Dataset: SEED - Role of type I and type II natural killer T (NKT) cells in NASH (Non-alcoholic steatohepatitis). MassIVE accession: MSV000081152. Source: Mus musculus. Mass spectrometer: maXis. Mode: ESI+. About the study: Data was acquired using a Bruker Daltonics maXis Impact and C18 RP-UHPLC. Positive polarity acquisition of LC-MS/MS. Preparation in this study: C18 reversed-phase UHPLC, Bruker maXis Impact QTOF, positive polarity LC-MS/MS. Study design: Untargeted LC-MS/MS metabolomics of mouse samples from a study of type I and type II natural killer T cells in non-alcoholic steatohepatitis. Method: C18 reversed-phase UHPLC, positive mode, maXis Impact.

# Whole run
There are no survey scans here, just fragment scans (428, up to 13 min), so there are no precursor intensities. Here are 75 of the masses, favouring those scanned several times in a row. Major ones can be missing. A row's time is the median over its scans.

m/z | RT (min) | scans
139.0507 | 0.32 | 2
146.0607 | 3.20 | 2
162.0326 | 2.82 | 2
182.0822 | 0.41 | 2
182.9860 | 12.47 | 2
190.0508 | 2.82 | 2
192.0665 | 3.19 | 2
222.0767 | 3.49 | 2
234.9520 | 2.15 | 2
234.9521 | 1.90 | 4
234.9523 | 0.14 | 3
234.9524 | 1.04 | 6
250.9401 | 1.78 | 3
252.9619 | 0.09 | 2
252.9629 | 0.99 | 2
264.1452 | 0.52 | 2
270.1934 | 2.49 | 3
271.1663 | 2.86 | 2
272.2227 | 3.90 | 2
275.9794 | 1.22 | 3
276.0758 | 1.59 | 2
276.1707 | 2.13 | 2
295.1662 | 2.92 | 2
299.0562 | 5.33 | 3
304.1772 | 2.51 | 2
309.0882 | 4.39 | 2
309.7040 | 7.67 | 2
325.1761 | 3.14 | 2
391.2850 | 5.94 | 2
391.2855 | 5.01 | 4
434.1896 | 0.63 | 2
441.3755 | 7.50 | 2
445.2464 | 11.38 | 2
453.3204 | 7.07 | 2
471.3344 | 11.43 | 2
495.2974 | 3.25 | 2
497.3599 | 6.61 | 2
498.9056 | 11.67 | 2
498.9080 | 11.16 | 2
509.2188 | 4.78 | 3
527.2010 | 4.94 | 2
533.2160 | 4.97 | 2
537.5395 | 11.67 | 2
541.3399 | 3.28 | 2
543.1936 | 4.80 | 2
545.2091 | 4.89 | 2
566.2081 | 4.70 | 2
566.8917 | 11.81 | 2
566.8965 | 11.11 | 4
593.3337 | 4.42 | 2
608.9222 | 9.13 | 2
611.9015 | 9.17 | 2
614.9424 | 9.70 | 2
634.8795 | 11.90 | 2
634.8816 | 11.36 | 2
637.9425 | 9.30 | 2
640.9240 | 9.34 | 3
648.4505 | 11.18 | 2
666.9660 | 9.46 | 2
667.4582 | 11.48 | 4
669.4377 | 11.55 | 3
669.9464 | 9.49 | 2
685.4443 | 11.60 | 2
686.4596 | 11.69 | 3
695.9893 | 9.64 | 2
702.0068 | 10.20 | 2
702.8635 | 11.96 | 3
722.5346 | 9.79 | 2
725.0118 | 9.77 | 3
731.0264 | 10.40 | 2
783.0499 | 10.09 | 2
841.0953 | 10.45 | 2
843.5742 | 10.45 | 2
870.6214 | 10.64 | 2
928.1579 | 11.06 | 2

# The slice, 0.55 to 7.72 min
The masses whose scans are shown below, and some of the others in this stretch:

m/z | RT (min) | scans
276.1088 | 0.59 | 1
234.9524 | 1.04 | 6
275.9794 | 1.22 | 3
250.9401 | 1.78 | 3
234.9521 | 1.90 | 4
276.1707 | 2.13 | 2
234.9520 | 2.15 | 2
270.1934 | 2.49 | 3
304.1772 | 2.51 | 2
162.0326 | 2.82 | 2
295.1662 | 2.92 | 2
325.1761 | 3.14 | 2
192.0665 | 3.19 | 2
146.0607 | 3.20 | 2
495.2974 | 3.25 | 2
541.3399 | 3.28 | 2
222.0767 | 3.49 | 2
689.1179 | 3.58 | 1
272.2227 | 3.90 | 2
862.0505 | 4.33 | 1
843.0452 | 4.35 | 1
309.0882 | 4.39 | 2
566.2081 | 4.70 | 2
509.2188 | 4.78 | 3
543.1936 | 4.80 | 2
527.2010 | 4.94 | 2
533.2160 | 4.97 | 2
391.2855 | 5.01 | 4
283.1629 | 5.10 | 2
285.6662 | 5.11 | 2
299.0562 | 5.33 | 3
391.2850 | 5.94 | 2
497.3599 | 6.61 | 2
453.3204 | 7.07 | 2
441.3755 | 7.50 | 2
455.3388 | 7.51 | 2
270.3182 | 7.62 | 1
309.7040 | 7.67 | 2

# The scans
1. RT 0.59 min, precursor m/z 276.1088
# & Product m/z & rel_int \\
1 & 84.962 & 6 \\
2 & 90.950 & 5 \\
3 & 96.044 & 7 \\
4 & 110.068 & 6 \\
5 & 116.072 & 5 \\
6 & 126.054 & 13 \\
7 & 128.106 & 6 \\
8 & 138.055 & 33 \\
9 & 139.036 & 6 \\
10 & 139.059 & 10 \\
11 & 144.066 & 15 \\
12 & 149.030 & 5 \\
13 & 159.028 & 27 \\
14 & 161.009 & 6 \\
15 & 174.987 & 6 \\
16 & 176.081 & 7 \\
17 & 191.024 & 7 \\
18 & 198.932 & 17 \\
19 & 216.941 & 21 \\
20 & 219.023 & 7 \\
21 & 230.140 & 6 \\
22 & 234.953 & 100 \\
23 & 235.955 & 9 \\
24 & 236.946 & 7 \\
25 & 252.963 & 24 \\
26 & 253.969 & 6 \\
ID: Neutral losses: C5H8O4 to 144.066. Low-mass fragments fit 144.066 C6H10NO3+, 116.072 C5H10NO2+.

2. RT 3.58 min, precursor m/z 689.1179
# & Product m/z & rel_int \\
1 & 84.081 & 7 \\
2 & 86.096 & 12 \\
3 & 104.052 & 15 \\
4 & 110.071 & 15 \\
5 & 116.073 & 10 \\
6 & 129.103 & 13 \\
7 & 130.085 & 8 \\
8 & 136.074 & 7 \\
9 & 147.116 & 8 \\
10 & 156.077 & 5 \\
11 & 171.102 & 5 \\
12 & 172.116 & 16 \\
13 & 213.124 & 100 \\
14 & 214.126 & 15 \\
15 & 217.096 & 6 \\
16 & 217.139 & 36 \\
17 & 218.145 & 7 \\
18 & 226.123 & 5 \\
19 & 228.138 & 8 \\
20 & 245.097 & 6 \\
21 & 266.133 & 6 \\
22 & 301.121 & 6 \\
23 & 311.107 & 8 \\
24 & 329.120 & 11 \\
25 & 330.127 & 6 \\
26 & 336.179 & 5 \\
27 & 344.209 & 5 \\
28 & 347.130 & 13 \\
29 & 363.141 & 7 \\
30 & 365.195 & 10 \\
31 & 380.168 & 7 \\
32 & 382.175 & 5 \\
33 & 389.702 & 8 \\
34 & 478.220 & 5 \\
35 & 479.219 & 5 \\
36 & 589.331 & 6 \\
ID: Low-mass fragments fit 86.096 C5H12N+, 84.081 C5H10N+.

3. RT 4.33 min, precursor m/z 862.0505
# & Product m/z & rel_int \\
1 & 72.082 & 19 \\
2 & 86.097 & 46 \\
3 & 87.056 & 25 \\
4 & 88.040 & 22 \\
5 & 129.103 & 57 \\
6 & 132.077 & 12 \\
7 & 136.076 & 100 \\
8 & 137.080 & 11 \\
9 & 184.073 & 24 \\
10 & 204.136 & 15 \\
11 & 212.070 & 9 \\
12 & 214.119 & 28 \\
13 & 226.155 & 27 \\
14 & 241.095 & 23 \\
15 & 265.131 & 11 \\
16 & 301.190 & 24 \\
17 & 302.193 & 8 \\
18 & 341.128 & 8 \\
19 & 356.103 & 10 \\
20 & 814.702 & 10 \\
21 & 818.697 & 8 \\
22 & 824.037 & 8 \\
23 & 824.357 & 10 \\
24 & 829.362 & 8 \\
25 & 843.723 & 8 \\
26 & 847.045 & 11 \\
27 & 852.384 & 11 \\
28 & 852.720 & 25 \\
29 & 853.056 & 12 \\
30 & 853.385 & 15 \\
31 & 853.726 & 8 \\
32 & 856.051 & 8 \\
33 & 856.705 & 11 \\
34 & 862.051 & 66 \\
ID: Low-mass fragments fit 88.040 C3H6NO2+, 87.056 C3H7N2O+, 86.097 C5H12N+, 72.082 C4H10N+.

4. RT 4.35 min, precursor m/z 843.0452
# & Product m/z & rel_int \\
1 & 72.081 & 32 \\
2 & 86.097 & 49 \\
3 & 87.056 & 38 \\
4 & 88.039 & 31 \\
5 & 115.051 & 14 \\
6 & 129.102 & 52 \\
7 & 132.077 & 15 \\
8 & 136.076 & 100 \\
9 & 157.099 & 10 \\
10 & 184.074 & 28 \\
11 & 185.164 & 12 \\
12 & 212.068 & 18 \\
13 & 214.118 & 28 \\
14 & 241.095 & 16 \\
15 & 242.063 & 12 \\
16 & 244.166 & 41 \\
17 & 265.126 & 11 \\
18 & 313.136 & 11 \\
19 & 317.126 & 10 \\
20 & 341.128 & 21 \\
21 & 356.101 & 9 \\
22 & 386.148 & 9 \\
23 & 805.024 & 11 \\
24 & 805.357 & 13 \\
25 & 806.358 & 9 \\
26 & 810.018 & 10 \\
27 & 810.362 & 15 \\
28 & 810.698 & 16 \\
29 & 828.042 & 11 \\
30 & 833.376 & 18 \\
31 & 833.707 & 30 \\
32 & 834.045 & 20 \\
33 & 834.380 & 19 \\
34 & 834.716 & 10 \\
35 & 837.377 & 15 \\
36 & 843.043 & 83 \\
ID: Low-mass fragments fit 88.039 C3H6NO2+, 87.056 C3H7N2O+, 86.097 C5H12N+, 72.081 C4H10N+.

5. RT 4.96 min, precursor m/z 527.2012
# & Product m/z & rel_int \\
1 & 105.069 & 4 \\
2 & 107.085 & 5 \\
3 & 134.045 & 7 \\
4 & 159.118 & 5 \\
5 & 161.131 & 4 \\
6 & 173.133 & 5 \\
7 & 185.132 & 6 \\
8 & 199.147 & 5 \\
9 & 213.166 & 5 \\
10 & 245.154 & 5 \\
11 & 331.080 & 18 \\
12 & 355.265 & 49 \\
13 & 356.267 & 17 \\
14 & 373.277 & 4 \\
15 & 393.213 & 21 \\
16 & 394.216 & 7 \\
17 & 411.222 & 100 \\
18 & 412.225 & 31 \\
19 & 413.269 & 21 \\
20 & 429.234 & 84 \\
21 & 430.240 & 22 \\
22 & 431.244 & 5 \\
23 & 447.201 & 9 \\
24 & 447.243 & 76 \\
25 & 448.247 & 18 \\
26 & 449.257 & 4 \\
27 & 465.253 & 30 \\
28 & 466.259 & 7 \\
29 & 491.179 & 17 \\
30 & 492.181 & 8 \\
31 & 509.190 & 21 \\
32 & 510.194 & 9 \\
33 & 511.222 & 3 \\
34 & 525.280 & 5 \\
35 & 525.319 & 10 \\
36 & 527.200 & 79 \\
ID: Neutral losses: H2O to 509.190, 2 H2O to 491.179, SO3 to 447.243. Low-mass fragments fit 159.118 C12H15+.

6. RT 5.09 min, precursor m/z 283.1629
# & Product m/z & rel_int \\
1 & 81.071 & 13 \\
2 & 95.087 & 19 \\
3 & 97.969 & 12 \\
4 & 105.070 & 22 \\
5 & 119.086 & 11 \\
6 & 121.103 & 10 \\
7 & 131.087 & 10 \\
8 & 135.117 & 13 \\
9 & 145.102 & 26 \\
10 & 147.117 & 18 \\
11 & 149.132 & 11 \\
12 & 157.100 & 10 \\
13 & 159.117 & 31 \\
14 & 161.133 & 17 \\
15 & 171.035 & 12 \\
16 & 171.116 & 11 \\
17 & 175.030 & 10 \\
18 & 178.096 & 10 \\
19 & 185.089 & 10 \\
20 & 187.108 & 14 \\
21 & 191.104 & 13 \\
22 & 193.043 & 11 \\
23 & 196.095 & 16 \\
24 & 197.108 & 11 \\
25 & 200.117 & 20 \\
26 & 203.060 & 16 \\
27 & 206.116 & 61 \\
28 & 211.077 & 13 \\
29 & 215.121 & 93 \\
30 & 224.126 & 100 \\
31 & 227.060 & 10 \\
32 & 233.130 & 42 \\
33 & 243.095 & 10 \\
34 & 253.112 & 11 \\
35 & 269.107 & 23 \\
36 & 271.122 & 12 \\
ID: Low-mass fragments fit 95.087 C7H11+, 81.071 C6H9+.

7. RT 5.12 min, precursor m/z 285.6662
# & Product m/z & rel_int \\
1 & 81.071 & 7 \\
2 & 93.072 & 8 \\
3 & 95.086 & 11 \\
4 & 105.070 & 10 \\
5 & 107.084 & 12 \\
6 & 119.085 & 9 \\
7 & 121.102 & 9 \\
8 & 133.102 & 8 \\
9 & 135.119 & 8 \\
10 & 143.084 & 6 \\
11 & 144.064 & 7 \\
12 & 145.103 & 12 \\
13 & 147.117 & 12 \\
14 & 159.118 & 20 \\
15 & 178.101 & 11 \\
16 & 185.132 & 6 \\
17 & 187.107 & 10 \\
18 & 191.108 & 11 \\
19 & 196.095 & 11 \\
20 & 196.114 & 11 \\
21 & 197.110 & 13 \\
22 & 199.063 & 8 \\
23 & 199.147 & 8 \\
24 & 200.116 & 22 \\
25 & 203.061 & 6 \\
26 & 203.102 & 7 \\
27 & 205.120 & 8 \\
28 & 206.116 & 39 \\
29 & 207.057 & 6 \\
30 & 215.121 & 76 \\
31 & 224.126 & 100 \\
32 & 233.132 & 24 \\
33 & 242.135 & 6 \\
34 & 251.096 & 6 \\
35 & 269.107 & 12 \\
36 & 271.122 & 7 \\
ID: Low-mass fragments fit 81.071 C6H9+.

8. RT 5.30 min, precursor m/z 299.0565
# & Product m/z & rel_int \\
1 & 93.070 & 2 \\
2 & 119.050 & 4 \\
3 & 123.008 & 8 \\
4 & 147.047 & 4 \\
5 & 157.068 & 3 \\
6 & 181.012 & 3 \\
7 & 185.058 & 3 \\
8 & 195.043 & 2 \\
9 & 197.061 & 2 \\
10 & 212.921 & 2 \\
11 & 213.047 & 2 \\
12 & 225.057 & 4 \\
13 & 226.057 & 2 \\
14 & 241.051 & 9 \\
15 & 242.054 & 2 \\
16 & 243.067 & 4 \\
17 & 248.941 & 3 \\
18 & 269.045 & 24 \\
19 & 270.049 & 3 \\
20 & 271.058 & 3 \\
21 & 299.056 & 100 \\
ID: [M+H]+ of C16H10O6; best candidate, uncertain: Irilone, O=c1c(-c2ccc(O)cc2)coc2cc3c(c(O)c12)OCO3. Estimated probability 0.65. Class: Isoflavonoids.
Assigned peaks:
119.050 C8H7O+ loss of C8H4O5
197.061 C13H9O2+ loss of C3H2O4
225.057 C14H9O3+ loss of C2H2O3
241.051 C14H9O4+ loss of C2H2O2
243.067 C14H11O4+ loss of C2O2
269.045 C15H9O5+ loss of CH2O
299.056 C16H11O6+ precursor
Possible structures for C16H10O6 [M+H]+ (probability):
Irilone, O=c1c(-c2ccc(O)cc2)coc2cc3c(c(O)c12)OCO3, p=0.65
8,9-dihydroxy-7-phenyl-[1,3]dioxolo[4,5-g]chromen-6-one, O=c1oc2cc3c(c(O)c2c(O)c1-c1ccccc1)OCO3, p=0.03
not listed, p=0.32

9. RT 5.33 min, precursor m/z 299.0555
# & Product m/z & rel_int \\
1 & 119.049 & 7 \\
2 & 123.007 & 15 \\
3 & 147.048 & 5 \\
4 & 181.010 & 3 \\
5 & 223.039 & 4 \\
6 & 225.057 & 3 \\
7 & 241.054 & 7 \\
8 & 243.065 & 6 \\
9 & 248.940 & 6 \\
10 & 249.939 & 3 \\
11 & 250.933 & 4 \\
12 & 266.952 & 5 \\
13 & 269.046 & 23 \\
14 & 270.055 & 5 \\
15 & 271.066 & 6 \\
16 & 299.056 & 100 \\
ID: [M+H]+ of C16H10O6; best candidate, uncertain: Irilone, O=c1c(-c2ccc(O)cc2)coc2cc3c(c(O)c12)OCO3. Estimated probability 0.63. Class: Isoflavonoids.
Assigned peaks:
119.049 C8H7O+ loss of C8H4O5
225.057 C14H9O3+ loss of C2H2O3
243.065 C14H11O4+ loss of C2O2
269.046 C15H9O5+ loss of CH2O
299.056 C16H11O6+ precursor
Possible structures for C16H10O6 [M+H]+ (probability):
Irilone, O=c1c(-c2ccc(O)cc2)coc2cc3c(c(O)c12)OCO3, p=0.63
8,9-dihydroxy-7-phenyl-[1,3]dioxolo[4,5-g]chromen-6-one, O=c1oc2cc3c(c(O)c2c(O)c1-c1ccccc1)OCO3, p=0.03
not listed, p=0.34

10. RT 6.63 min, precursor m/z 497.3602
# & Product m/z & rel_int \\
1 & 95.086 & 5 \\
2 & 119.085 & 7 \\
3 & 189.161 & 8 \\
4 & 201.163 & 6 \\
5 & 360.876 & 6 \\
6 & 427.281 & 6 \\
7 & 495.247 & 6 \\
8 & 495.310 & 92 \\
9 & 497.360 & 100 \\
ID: Best ion formula, uncertain: C32H49O4+. This scan alone may not settle the call.

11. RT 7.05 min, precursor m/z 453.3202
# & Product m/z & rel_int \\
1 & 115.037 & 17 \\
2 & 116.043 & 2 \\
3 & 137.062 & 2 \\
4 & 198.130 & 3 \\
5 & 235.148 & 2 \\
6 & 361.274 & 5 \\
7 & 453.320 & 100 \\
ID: C24H46NaO6+; most likely C24H46O6 as [M+Na]+. No structure assigned. This scan alone may not settle the call. Estimated probability 0.91.
Assigned peaks:
115.037 C3H8NaO3+
453.320 C24H46NaO6+ precursor

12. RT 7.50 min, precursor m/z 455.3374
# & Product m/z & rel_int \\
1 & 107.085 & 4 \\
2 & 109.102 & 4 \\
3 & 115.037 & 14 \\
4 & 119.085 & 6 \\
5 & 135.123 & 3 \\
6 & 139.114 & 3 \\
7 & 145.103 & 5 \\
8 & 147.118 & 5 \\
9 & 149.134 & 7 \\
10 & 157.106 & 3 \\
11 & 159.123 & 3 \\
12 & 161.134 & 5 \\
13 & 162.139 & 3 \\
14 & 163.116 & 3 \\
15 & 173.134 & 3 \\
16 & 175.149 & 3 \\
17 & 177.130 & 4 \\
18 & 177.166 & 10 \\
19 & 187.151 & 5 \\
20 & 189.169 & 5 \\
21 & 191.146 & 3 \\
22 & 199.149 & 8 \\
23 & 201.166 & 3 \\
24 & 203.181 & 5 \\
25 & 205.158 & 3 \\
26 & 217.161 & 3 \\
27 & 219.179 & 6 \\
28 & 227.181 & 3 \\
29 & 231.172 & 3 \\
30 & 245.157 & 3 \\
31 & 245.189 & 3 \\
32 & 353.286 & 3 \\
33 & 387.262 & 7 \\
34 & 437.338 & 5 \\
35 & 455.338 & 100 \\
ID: C24H48NaO6+; most likely C24H48O6 as [M+Na]+. No structure assigned. This scan alone may not settle the call. Estimated probability 0.91.
Assigned peaks:
107.085 C8H11+
109.102 C8H13+
115.037 C3H8NaO3+
119.085 C9H11+
145.103 C11H13+
147.118 C11H15+
149.134 C11H17+
161.134 C12H17+
173.134 C13H17+
175.149 C13H19+
177.166 C13H21+
199.149 C15H19+
201.166 C15H21+
203.181 C15H23+
227.181 C17H23+
455.338 C24H48NaO6+ precursor

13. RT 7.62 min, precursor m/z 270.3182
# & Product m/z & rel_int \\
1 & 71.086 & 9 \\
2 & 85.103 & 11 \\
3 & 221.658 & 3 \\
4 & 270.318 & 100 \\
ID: Composition C18H40N+; not identified further. This scan alone may not settle the call.

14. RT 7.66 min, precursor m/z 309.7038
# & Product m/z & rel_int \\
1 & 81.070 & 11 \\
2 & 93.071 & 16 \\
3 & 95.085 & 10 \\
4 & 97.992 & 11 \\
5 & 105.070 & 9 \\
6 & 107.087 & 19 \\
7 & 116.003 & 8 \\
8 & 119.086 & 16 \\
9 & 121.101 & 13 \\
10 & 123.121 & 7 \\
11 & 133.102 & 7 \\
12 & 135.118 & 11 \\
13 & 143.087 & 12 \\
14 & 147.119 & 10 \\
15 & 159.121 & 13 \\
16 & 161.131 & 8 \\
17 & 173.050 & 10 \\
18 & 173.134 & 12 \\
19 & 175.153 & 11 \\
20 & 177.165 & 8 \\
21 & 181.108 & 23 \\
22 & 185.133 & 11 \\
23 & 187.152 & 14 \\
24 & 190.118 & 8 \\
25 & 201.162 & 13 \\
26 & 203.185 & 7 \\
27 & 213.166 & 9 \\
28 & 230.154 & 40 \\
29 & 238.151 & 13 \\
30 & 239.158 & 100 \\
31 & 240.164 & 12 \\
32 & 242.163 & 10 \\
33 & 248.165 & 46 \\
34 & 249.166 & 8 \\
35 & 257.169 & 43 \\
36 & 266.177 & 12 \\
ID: Low-mass fragments fit 107.087 C8H11+, 105.070 C8H9+, 93.071 C7H9+, 81.070 C6H9+.

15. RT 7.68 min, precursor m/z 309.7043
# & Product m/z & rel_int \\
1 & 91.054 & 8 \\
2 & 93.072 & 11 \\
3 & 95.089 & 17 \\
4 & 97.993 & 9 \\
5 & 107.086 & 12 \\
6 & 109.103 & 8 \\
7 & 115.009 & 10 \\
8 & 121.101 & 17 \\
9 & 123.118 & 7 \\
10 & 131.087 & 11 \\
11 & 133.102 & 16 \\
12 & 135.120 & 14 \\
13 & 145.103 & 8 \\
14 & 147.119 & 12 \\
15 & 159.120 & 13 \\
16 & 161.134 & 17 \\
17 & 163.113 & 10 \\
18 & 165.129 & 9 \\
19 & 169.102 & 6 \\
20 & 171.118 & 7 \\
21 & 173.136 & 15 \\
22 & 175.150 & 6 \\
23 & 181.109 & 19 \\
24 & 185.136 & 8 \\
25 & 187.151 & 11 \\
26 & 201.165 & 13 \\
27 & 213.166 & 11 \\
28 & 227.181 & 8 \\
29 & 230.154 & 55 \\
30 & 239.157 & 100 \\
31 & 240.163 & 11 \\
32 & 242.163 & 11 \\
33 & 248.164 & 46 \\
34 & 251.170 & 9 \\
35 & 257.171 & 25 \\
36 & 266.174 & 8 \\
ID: Low-mass fragments fit 107.086 C8H11+.

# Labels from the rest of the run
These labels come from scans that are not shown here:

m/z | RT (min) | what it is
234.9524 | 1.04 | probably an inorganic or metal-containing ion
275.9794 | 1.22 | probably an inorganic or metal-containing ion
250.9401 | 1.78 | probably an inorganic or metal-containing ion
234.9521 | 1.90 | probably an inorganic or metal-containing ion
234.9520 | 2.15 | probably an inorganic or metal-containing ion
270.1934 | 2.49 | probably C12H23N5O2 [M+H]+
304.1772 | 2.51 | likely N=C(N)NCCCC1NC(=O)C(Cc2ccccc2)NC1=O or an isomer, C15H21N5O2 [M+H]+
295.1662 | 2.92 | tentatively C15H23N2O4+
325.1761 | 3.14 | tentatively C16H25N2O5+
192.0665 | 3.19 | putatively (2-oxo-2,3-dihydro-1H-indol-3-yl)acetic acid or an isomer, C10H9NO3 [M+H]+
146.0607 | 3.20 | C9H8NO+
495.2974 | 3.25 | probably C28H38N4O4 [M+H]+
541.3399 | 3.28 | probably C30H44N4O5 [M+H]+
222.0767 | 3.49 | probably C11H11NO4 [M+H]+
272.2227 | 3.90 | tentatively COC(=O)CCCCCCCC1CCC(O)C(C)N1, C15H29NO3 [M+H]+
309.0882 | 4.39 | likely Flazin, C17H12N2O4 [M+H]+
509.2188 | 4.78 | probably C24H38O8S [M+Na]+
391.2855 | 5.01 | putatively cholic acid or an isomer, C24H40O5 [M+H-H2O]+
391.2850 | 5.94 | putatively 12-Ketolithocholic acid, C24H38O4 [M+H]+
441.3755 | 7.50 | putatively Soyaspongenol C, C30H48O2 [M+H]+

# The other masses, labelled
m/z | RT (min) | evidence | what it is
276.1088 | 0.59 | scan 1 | no label
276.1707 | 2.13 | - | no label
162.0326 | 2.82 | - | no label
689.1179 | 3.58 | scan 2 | no label
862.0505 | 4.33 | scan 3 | no label
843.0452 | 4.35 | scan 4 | no label
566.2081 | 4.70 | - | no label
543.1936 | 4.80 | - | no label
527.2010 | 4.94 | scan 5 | no label
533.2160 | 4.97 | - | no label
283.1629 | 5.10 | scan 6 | no label
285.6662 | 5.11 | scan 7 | no label
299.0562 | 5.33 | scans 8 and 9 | tentatively Irilone, C16H10O6 [M+H]+
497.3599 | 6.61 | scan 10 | tentatively C32H49O4+
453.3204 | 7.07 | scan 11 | probably C24H46O6 [M+Na]+
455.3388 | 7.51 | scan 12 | probably C24H48O6 [M+Na]+
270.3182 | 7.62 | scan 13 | probably C18H40N+
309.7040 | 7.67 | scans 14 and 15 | no label